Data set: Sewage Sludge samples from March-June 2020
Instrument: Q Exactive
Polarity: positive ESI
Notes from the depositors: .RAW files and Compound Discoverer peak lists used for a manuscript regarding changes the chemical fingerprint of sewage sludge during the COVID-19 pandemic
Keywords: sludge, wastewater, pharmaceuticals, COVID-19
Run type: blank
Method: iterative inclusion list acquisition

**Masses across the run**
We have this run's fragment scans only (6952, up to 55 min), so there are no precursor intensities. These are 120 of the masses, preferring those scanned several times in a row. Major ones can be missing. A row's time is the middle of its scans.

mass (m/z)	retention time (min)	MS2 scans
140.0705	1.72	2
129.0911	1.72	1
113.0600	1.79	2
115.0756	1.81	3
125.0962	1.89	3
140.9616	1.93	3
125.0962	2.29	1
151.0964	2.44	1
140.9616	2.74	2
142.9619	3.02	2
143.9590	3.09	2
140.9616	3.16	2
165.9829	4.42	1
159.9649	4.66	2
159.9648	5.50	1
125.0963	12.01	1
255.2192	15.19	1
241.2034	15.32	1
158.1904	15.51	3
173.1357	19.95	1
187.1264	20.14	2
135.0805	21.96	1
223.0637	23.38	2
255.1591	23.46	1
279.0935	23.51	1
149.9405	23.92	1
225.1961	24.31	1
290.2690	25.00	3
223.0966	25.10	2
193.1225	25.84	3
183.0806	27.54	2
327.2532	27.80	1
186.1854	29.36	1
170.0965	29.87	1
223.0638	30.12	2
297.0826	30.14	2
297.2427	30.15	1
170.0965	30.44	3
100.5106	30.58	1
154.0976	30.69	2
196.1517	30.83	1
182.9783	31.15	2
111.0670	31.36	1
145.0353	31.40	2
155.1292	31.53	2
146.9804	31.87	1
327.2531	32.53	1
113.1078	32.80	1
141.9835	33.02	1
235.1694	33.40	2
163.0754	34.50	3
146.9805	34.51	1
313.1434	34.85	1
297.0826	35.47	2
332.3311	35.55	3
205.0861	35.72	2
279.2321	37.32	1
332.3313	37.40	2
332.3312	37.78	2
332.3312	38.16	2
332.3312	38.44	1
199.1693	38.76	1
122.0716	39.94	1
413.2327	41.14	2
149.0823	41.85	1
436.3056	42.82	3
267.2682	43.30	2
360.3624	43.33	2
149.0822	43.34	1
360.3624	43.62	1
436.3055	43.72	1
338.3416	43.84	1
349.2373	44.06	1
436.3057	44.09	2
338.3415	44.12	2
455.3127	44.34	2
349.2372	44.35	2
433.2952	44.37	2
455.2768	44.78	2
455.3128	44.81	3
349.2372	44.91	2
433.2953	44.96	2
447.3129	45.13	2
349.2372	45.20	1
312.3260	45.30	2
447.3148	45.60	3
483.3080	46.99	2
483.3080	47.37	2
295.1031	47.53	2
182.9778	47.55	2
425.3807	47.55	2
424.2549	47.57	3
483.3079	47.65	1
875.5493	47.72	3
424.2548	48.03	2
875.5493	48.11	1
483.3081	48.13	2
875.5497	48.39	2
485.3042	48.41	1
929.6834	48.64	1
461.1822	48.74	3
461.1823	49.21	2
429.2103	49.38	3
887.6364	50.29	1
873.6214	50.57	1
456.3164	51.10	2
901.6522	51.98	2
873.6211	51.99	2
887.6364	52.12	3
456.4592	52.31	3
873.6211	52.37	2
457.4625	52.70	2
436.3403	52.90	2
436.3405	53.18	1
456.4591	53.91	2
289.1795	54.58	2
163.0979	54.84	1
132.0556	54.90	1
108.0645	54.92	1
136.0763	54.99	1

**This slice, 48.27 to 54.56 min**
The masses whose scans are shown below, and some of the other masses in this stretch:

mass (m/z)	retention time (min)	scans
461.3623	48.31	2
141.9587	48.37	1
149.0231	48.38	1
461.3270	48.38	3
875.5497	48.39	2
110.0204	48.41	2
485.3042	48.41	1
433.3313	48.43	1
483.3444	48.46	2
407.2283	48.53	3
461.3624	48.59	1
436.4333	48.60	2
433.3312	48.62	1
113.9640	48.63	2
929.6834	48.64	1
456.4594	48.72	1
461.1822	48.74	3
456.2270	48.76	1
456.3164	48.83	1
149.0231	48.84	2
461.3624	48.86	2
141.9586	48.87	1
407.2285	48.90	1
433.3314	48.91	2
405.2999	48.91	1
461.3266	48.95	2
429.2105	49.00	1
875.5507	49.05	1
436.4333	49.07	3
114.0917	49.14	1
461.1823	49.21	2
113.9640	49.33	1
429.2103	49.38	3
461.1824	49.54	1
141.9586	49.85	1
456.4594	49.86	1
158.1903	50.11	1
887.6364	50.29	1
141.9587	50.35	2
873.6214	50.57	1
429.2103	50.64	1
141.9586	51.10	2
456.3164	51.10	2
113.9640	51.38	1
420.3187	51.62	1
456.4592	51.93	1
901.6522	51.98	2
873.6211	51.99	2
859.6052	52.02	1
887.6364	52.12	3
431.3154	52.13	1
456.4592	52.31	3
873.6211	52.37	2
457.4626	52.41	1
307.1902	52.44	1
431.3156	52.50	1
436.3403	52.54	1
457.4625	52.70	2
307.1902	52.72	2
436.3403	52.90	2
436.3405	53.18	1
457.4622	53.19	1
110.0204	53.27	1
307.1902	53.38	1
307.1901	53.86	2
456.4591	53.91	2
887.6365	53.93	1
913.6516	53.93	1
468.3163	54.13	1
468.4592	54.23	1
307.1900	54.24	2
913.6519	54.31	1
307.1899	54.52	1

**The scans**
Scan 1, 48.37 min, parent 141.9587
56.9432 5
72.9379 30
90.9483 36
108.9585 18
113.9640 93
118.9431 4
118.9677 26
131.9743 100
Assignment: Reads as inorganic or metal-containing ion. Estimated probability 0.80.

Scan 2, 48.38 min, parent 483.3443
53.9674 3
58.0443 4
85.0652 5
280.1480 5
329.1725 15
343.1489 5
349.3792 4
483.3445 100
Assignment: The ion is C29H48NaO4+. This ion alone may not settle the call.

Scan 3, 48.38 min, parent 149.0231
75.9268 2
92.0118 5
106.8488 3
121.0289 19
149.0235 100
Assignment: Tentative composition C8H5O3+. Possibly formed in the source. Estimated probability 0.76.
Peak assignments: 121.0289 C7H5O2+ (CO lost); 149.0235 C8H5O3+ (precursor)

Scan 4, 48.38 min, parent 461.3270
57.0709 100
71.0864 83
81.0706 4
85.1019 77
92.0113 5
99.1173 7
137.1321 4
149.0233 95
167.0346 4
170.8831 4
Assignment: No formula scored well. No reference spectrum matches.

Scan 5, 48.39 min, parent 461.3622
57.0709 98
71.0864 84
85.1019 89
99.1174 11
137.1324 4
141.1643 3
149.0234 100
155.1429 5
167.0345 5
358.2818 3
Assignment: [M+H]+ of C29H48O4; a weak lead is CC(C)CCCCCCCCOC(=O)c1ccccc1C(=O)OCCCCCCCC(C)C or something close to it. Estimated probability 0.51. Likely class: Benzene and substituted derivatives.
Peak assignments: 57.0709 C4H9+; 71.0864 C5H11+; 85.1019 C6H13+; 99.1174 C7H15+; 137.1324 C10H17+; 149.0234 C8H5O3+; 155.1429 C10H19O+; 167.0345 C8H7O4+
Ranked candidates for C29H48O4 [M+H]+: CC(C)CCCCCCCCOC(=O)c1ccccc1C(=O)OCCCCCCCC(C)C 0.16; 1-O-decyl 2-O-undecyl benzene-1,2-dicarboxylate, CCCCCCCCCCCOC(=O)c1ccccc1C(=O)OCCCCCCCCCC 0.08; CC(C)CCCCCCCCCCOC(=O)c1ccccc1C(=O)OCCCCCC(C)C 0.05; 1-O-decyl 2-O-(9-methyldecyl) benzene-1,2-dicarboxylate, CCCCCCCCCCOC(=O)c1ccccc1C(=O)OCCCCCCCCC(C)C 0.04; 2-O-(8-methylnonyl) 1-O-undecyl benzene-1,2-dicarboxylate, CCCCCCCCCCCOC(=O)c1ccccc1C(=O)OCCCCCCCC(C)C 0.03; not listed 0.64

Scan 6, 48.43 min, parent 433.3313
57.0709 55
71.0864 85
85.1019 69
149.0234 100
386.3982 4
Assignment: C27H45O4+; most likely C27H44O4 as [M+H]+. No structure assigned. Estimated probability 0.92. Likely class: Benzene and substituted derivatives.
Peak assignments: 57.0709 C4H9+; 71.0864 C5H11+; 85.1019 C6H13+; 149.0234 C8H5O3+
Ranked candidates for C27H44O4 [M+H]+: CC(C)CCCCCCCOC(=O)c1ccccc1C(=O)OCCCCCCC(C)C 0.14; 2-O-decyl 1-O-nonyl benzene-1,2-dicarboxylate, CCCCCCCCCCOC(=O)c1ccccc1C(=O)OCCCCCCCCC 0.09; not listed 0.77

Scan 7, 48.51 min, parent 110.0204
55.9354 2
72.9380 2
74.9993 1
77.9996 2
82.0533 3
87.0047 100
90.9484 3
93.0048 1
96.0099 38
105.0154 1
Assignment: Reads as inorganic or metal-containing ion. Estimated probability 0.92.

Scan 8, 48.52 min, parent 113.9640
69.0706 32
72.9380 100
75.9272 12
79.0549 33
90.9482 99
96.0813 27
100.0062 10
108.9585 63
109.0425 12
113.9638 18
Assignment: Reads as iron adduct ion (FeC2H4NO+). Estimated probability 0.97.

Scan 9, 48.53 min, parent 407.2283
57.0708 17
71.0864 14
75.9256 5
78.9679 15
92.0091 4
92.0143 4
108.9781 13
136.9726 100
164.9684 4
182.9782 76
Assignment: C20H39O4S2+; most likely C20H38O4S2 as [M+H]+. No structure assigned. Estimated probability 0.90.
Peak assignments: 57.0708 C4H9+; 71.0864 C5H11+; 78.9679 CH3S2+; 108.9781 C2H5OS2+; 136.9726 C3H5O2S2+; 182.9782 C4H7O4S2+
Ranked candidates for C20H38O4S2 [M+H]+: CCCCC(CC)COC(=O)CSSCC(=O)OCC(CC)CCCC 0.40; CC(C)CCCCCOC(=O)CSSCC(=O)OCCCCCC(C)C 0.06; octyl 2-[(2-octoxy-2-oxoethyl)disulfanyl]acetate, CCCCCCCCOC(=O)CSSCC(=O)OCCCCCCCC 0.04; not listed 0.50

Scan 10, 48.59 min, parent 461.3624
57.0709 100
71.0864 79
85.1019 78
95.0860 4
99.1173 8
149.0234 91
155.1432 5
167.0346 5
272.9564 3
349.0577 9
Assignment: [M+H]+ of C29H48O4; a weak lead is CC(C)CCCCCCCCOC(=O)c1ccccc1C(=O)OCCCCCCCC(C)C or something close to it. Estimated probability 0.51.
Peak assignments: 57.0709 C4H9+; 71.0864 C5H11+; 85.1019 C6H13+; 99.1173 C7H15+; 149.0234 C8H5O3+; 155.1432 C10H19O+; 167.0346 C8H7O4+
Ranked candidates for C29H48O4 [M+H]+: CC(C)CCCCCCCCOC(=O)c1ccccc1C(=O)OCCCCCCCC(C)C 0.16; 1-O-decyl 2-O-undecyl benzene-1,2-dicarboxylate, CCCCCCCCCCCOC(=O)c1ccccc1C(=O)OCCCCCCCCCC 0.08; CC(C)CCCCCCCCCCOC(=O)c1ccccc1C(=O)OCCCCCC(C)C 0.05; 1-O-decyl 2-O-(9-methyldecyl) benzene-1,2-dicarboxylate, CCCCCCCCCCOC(=O)c1ccccc1C(=O)OCCCCCCCCC(C)C 0.04; 2-O-(8-methylnonyl) 1-O-undecyl benzene-1,2-dicarboxylate, CCCCCCCCCCCOC(=O)c1ccccc1C(=O)OCCCCCCCC(C)C 0.03; not listed 0.64

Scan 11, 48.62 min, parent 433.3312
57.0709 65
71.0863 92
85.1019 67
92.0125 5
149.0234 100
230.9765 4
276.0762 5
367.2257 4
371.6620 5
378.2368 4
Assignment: C27H45O4+; most likely C27H44O4 as [M+H]+. No structure assigned. Estimated probability 0.92. Likely class: Benzene and substituted derivatives.
Peak assignments: 57.0709 C4H9+; 71.0863 C5H11+; 85.1019 C6H13+; 149.0234 C8H5O3+
Ranked candidates for C27H44O4 [M+H]+: CC(C)CCCCCCCOC(=O)c1ccccc1C(=O)OCCCCCCC(C)C 0.14; 2-O-decyl 1-O-nonyl benzene-1,2-dicarboxylate, CCCCCCCCCCOC(=O)c1ccccc1C(=O)OCCCCCCCCC 0.09; not listed 0.77

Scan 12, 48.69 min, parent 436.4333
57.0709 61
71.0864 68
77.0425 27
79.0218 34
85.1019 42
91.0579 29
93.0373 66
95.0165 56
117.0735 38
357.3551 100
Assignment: No formula scored well. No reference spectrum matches.

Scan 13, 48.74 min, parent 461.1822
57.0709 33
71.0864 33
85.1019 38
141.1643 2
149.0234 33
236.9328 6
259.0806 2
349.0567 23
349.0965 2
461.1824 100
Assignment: No formula scored well. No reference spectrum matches.

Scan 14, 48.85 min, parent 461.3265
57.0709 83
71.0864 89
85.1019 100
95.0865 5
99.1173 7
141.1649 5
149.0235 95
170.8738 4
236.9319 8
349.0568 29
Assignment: Tentative composition C28H45O5+. This spectrum alone may not be enough to confirm it. Estimated probability 0.63.
Peak assignments: 57.0709 C4H9+; 71.0864 C5H11+; 85.1019 C6H13+; 95.0865 C7H11+; 99.1173 C7H15+; 141.1649 C10H21+; 149.0235 C8H5O3+
Ranked candidates for C28H44O5 [M+H]+: Chaxine D, CC(C)C(C)CCC(C)C1CCC2C(=CC(=O)OC3(C)CCC(O)CC3=O)C(=O)CCC21C 0.20; not listed 0.80

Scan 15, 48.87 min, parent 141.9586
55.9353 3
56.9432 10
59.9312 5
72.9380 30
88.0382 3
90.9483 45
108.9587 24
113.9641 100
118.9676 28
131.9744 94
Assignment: Reads as inorganic or metal-containing ion. Estimated probability 0.80.

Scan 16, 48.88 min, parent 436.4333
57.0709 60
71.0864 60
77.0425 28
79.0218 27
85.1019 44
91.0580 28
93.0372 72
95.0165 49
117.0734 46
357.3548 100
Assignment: No formula scored well. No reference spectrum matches.

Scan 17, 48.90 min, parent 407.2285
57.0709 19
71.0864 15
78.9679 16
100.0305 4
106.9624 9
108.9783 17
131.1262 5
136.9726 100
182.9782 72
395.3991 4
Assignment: C20H39O4S2+; most likely C20H38O4S2 as [M+H]+. No structure assigned. Estimated probability 0.90.
Peak assignments: 57.0709 C4H9+; 71.0864 C5H11+; 78.9679 CH3S2+; 106.9624 C2H3OS2+; 108.9783 C2H5OS2+; 136.9726 C3H5O2S2+; 182.9782 C4H7O4S2+
Ranked candidates for C20H38O4S2 [M+H]+: CCCCC(CC)COC(=O)CSSCC(=O)OCC(CC)CCCC 0.40; CC(C)CCCCCOC(=O)CSSCC(=O)OCCCCCC(C)C 0.06; octyl 2-[(2-octoxy-2-oxoethyl)disulfanyl]acetate, CCCCCCCCOC(=O)CSSCC(=O)OCCCCCCCC 0.04; not listed 0.50

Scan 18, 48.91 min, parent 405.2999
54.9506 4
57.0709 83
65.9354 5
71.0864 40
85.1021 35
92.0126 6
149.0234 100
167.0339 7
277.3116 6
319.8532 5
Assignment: C25H41O4+; most likely C25H40O4 as [M+H]+. No structure assigned. Estimated probability 0.97.
Peak assignments: 57.0709 C4H9+; 71.0864 C5H11+; 85.1021 C6H13+; 149.0234 C8H5O3+; 167.0339 C8H7O4+
Ranked candidates for C25H40O4 [M+H]+: 1-O-heptyl 2-O-(8-methylnonyl) benzene-1,2-dicarboxylate, CCCCCCCOC(=O)c1ccccc1C(=O)OCCCCCCCC(C)C 0.20; CC(C)CCCCCCCOC(=O)c1ccccc1C(=O)OCCCCC(C)C (in silico) 0.10; CC(C)CCCCCCOC(=O)c1ccccc1C(=O)OCCCCCC(C)C 0.05; CCCCCCCCCCOC(=O)c1ccccc1C(=O)OC(C(C)C)C(C)C 0.04; not listed 0.61

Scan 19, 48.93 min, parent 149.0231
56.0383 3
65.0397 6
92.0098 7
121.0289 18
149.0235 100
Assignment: The ion is C8H5O3+. Possibly formed in the source. Estimated probability 0.95.
Peak assignments: 65.0397 C5H5+ (C3O3 lost); 121.0289 C7H5O2+ (CO lost); 149.0235 C8H5O3+ (precursor)

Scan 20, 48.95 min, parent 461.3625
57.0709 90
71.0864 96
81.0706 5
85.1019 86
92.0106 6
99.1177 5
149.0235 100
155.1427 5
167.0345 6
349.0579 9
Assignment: [M+H]+ of C29H48O4; a weak lead is CC(C)CCCCCCCCOC(=O)c1ccccc1C(=O)OCCCCCCCC(C)C or something close to it. Estimated probability 0.51.
Peak assignments: 57.0709 C4H9+; 71.0864 C5H11+; 81.0706 C6H9+; 85.1019 C6H13+; 99.1177 C7H15+; 149.0235 C8H5O3+; 167.0345 C8H7O4+
Ranked candidates for C29H48O4 [M+H]+: CC(C)CCCCCCCCOC(=O)c1ccccc1C(=O)OCCCCCCCC(C)C 0.16; 1-O-decyl 2-O-undecyl benzene-1,2-dicarboxylate, CCCCCCCCCCCOC(=O)c1ccccc1C(=O)OCCCCCCCCCC 0.08; CC(C)CCCCCCCCCCOC(=O)c1ccccc1C(=O)OCCCCCC(C)C 0.05; 1-O-decyl 2-O-(9-methyldecyl) benzene-1,2-dicarboxylate, CCCCCCCCCCOC(=O)c1ccccc1C(=O)OCCCCCCCCC(C)C 0.04; 2-O-(8-methylnonyl) 1-O-undecyl benzene-1,2-dicarboxylate, CCCCCCCCCCCOC(=O)c1ccccc1C(=O)OCCCCCCCC(C)C 0.03; not listed 0.64

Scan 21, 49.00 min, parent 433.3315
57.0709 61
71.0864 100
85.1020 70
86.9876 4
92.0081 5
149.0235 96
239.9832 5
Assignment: C27H45O4+; most likely C27H44O4 as [M+H]+. No structure assigned. Estimated probability 0.92. Likely class: Benzene and substituted derivatives.
Peak assignments: 57.0709 C4H9+; 71.0864 C5H11+; 85.1020 C6H13+; 149.0235 C8H5O3+
Ranked candidates for C27H44O4 [M+H]+: CC(C)CCCCCCCOC(=O)c1ccccc1C(=O)OCCCCCCC(C)C 0.14; 2-O-decyl 1-O-nonyl benzene-1,2-dicarboxylate, CCCCCCCCCCOC(=O)c1ccccc1C(=O)OCCCCCCCCC 0.09; not listed 0.77

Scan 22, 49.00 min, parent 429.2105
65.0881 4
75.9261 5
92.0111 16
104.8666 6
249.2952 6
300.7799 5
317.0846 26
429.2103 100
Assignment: Tentative composition C20H38NaO4S2+. This ion alone may not settle the call.

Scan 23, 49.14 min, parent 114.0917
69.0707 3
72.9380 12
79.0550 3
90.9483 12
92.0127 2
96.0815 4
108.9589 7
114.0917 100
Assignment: Tentative composition C6H12NO+.

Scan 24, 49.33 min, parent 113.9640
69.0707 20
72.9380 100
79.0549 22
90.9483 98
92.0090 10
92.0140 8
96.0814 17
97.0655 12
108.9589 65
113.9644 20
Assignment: Reads as iron adduct ion (FeC2H4NO+). Estimated probability 0.97.

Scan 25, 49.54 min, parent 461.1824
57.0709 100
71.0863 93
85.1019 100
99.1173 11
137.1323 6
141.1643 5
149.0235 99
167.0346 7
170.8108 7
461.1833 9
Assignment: No formula scored well. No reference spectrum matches.

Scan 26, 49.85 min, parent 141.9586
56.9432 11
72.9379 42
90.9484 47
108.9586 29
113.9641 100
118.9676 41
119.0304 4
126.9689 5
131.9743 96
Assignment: Reads as inorganic or metal-containing ion. Estimated probability 0.80.

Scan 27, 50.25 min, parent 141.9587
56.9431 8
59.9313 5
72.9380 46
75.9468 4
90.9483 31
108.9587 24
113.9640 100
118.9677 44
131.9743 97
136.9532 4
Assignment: Reads as inorganic or metal-containing ion. Estimated probability 0.80.

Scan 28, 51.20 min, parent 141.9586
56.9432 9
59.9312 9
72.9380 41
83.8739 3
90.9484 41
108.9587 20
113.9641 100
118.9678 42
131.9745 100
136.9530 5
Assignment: Reads as inorganic or metal-containing ion. Estimated probability 0.80.

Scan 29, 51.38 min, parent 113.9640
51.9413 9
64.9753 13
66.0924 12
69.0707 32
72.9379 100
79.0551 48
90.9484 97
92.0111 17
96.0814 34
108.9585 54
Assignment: Reads as iron adduct ion (FeC2H4NO+). Estimated probability 0.97.

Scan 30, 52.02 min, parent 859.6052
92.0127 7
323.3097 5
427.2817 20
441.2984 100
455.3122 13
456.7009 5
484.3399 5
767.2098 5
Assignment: [2M+Na]+ of C26H42O4; a weak lead is Diisononyl phthalate, CC(C)CCCCCCOC(=O)c1ccccc1C(=O)OCCCCCCC(C)C or something close to it. Estimated probability 0.53. Likely class: Benzene and substituted derivatives. This ion alone may not settle the call.
Peak assignments: 441.2984 C26H42NaO4+

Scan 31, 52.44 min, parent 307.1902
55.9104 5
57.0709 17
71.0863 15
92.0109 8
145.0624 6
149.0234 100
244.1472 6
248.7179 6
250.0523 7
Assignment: C18H27O4+; most likely C18H26O4 as [M+H]+. No structure assigned. Estimated probability 0.96. Likely class: Benzene and substituted derivatives.
Peak assignments: 57.0709 C4H9+; 71.0863 C5H11+; 149.0234 C8H5O3+

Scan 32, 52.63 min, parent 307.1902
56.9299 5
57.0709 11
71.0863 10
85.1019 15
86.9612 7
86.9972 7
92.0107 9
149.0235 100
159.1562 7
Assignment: C18H27O4+; most likely C18H26O4 as [M+H]+. No structure assigned. Estimated probability 0.98. Likely class: Benzene and substituted derivatives.
Peak assignments: 57.0709 C4H9+; 71.0863 C5H11+; 85.1019 C6H13+; 149.0235 C8H5O3+

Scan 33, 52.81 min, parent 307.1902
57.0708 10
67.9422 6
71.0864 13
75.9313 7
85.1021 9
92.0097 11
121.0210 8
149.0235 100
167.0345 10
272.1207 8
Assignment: C18H27O4+; most likely C18H26O4 as [M+H]+. No structure assigned. Estimated probability 0.97. Likely class: Benzene and substituted derivatives.
Peak assignments: 57.0708 C4H9+; 71.0864 C5H11+; 85.1021 C6H13+; 149.0235 C8H5O3+; 167.0345 C8H7O4+

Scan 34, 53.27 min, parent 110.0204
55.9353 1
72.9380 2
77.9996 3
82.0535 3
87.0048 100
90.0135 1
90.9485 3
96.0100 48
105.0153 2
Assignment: Reads as inorganic or metal-containing ion. Estimated probability 0.92.

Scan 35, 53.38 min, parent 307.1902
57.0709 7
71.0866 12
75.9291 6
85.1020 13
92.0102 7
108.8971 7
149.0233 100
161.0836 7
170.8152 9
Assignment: C18H27O4+; most likely C18H26O4 as [M+H]+. No structure assigned. Estimated probability 0.98. Likely class: Benzene and substituted derivatives.
Peak assignments: 57.0709 C4H9+; 71.0866 C5H11+; 85.1020 C6H13+; 149.0233 C8H5O3+

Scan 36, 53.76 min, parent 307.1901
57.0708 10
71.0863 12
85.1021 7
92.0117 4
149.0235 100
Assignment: C18H27O4+; most likely C18H26O4 as [M+H]+. No structure assigned. Estimated probability 0.99. Likely class: Benzene and substituted derivatives.
Peak assignments: 57.0708 C4H9+; 71.0863 C5H11+; 85.1021 C6H13+; 149.0235 C8H5O3+

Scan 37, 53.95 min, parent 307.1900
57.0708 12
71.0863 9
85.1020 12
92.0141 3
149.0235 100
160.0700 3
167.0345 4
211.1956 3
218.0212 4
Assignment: C18H27O4+; most likely C18H26O4 as [M+H]+. No structure assigned. Estimated probability 0.99. Likely class: Benzene and substituted derivatives.
Peak assignments: 57.0708 C4H9+; 71.0863 C5H11+; 85.1020 C6H13+; 149.0235 C8H5O3+; 167.0345 C8H7O4+

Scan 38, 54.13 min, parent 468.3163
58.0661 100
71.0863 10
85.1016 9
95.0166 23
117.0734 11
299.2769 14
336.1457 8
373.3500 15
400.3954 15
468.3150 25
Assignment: No formula scored well. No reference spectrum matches.

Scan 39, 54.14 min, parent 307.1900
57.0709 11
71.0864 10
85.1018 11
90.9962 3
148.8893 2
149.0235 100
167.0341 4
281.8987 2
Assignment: C18H27O4+; most likely C18H26O4 as [M+H]+. No structure assigned. Estimated probability 0.99. Likely class: Benzene and substituted derivatives.
Peak assignments: 57.0709 C4H9+; 71.0864 C5H11+; 85.1018 C6H13+; 149.0235 C8H5O3+; 167.0341 C8H7O4+

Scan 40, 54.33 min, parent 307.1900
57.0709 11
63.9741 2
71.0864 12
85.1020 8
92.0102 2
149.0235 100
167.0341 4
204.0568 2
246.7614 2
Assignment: C18H27O4+; most likely C18H26O4 as [M+H]+. No structure assigned. Estimated probability 0.99. Likely class: Benzene and substituted derivatives.
Peak assignments: 57.0709 C4H9+; 71.0864 C5H11+; 85.1020 C6H13+; 149.0235 C8H5O3+; 167.0341 C8H7O4+

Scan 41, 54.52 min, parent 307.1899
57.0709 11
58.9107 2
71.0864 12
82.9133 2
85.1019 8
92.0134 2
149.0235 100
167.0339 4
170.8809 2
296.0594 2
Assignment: C18H27O4+; most likely C18H26O4 as [M+H]+. No structure assigned. Estimated probability 0.99. Likely class: Benzene and substituted derivatives.
Peak assignments: 57.0709 C4H9+; 71.0864 C5H11+; 85.1019 C6H13+; 149.0235 C8H5O3+

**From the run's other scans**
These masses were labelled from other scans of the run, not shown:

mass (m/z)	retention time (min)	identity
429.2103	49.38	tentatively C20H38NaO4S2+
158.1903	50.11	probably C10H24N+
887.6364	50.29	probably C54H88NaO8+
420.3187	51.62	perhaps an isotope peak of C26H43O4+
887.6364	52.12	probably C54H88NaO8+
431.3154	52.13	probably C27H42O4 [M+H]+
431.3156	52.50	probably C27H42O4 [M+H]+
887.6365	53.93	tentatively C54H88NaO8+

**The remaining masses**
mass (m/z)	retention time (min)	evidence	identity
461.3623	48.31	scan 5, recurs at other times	tentatively CC(C)CCCCCCCCOC(=O)c1ccccc1C(=O)OCCCCCCCC(C)C or an isomer, C29H48O4 [M+H]+, usually a lab contaminant (perhaps background, or a peak's tail)
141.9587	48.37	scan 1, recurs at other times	probably an inorganic or metal-containing ion (perhaps background, or a peak's tail)
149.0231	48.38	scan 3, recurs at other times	tentatively C8H5O3+ (perhaps background, or a peak's tail)
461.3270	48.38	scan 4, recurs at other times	unknown (perhaps background, or a peak's tail)
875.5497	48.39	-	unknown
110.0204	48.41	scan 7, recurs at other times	probably an inorganic or metal-containing ion (perhaps background, or a peak's tail)
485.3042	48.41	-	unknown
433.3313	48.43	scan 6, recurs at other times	probably C27H44O4 [M+H]+ (perhaps background, or a peak's tail)
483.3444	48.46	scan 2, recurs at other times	probably C29H48NaO4+ (perhaps background, or a peak's tail)
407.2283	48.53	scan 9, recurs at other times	probably C20H38O4S2 [M+H]+ (perhaps background, or a peak's tail)
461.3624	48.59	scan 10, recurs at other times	tentatively CC(C)CCCCCCCCOC(=O)c1ccccc1C(=O)OCCCCCCCC(C)C or an isomer, C29H48O4 [M+H]+, usually a lab contaminant (perhaps background, or a peak's tail)
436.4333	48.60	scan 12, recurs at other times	unknown (perhaps background, or a peak's tail)
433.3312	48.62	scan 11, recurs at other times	probably C27H44O4 [M+H]+ (perhaps background, or a peak's tail)
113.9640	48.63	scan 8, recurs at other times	probably an iron adduct ion (perhaps background, or a peak's tail)
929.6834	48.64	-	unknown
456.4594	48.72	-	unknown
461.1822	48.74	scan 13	unknown
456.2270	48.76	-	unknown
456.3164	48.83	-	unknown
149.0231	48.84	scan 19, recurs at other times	C8H5O3+ (perhaps background, or a peak's tail)
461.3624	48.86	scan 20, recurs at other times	tentatively CC(C)CCCCCCCCOC(=O)c1ccccc1C(=O)OCCCCCCCC(C)C or an isomer, C29H48O4 [M+H]+, usually a lab contaminant (perhaps background, or a peak's tail)
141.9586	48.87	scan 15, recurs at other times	probably an inorganic or metal-containing ion (perhaps background, or a peak's tail)
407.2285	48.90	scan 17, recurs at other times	probably C20H38O4S2 [M+H]+ (perhaps background, or a peak's tail)
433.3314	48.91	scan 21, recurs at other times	probably C27H44O4 [M+H]+ (perhaps background, or a peak's tail)
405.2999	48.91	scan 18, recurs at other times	probably C25H40O4 [M+H]+ (perhaps background, or a peak's tail)
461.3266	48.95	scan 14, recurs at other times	tentatively C28H45O5+ (perhaps background, or a peak's tail)
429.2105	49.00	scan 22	tentatively C20H38NaO4S2+
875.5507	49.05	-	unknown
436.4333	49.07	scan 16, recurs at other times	unknown (perhaps background, or a peak's tail)
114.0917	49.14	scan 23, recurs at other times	tentatively C6H12NO+ (perhaps background, or a peak's tail)
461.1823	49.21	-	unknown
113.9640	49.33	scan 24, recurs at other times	probably an iron adduct ion (perhaps background, or a peak's tail)
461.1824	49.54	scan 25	unknown
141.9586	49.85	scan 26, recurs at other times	probably an inorganic or metal-containing ion (perhaps background, or a peak's tail)
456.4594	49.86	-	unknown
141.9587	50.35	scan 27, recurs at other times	probably an inorganic or metal-containing ion (perhaps background, or a peak's tail)
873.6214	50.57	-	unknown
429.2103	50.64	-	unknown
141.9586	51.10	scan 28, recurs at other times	probably an inorganic or metal-containing ion (perhaps background, or a peak's tail)
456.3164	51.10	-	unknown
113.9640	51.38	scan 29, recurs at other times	probably an iron adduct ion (perhaps background, or a peak's tail)
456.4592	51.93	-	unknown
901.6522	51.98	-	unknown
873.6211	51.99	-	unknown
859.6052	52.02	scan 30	tentatively Diisononyl phthalate or an isomer, C26H42O4 [2M+Na]+, usually a lab contaminant
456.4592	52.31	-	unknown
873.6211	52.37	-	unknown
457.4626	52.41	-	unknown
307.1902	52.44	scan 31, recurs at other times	probably C18H26O4 [M+H]+ (perhaps background, or a peak's tail)
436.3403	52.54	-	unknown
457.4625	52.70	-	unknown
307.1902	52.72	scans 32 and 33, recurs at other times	probably C18H26O4 [M+H]+ (perhaps background, or a peak's tail)
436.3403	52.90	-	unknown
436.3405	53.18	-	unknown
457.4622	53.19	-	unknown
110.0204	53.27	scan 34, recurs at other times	probably an inorganic or metal-containing ion (perhaps background, or a peak's tail)
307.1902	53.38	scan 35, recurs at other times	probably C18H26O4 [M+H]+ (perhaps background, or a peak's tail)
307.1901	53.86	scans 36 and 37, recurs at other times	probably C18H26O4 [M+H]+ (perhaps background, or a peak's tail)
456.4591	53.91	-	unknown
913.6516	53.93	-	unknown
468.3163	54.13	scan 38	unknown
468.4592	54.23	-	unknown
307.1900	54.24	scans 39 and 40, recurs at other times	probably C18H26O4 [M+H]+ (perhaps background, or a peak's tail)
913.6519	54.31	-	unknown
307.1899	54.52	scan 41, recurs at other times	probably C18H26O4 [M+H]+ (perhaps background, or a peak's tail)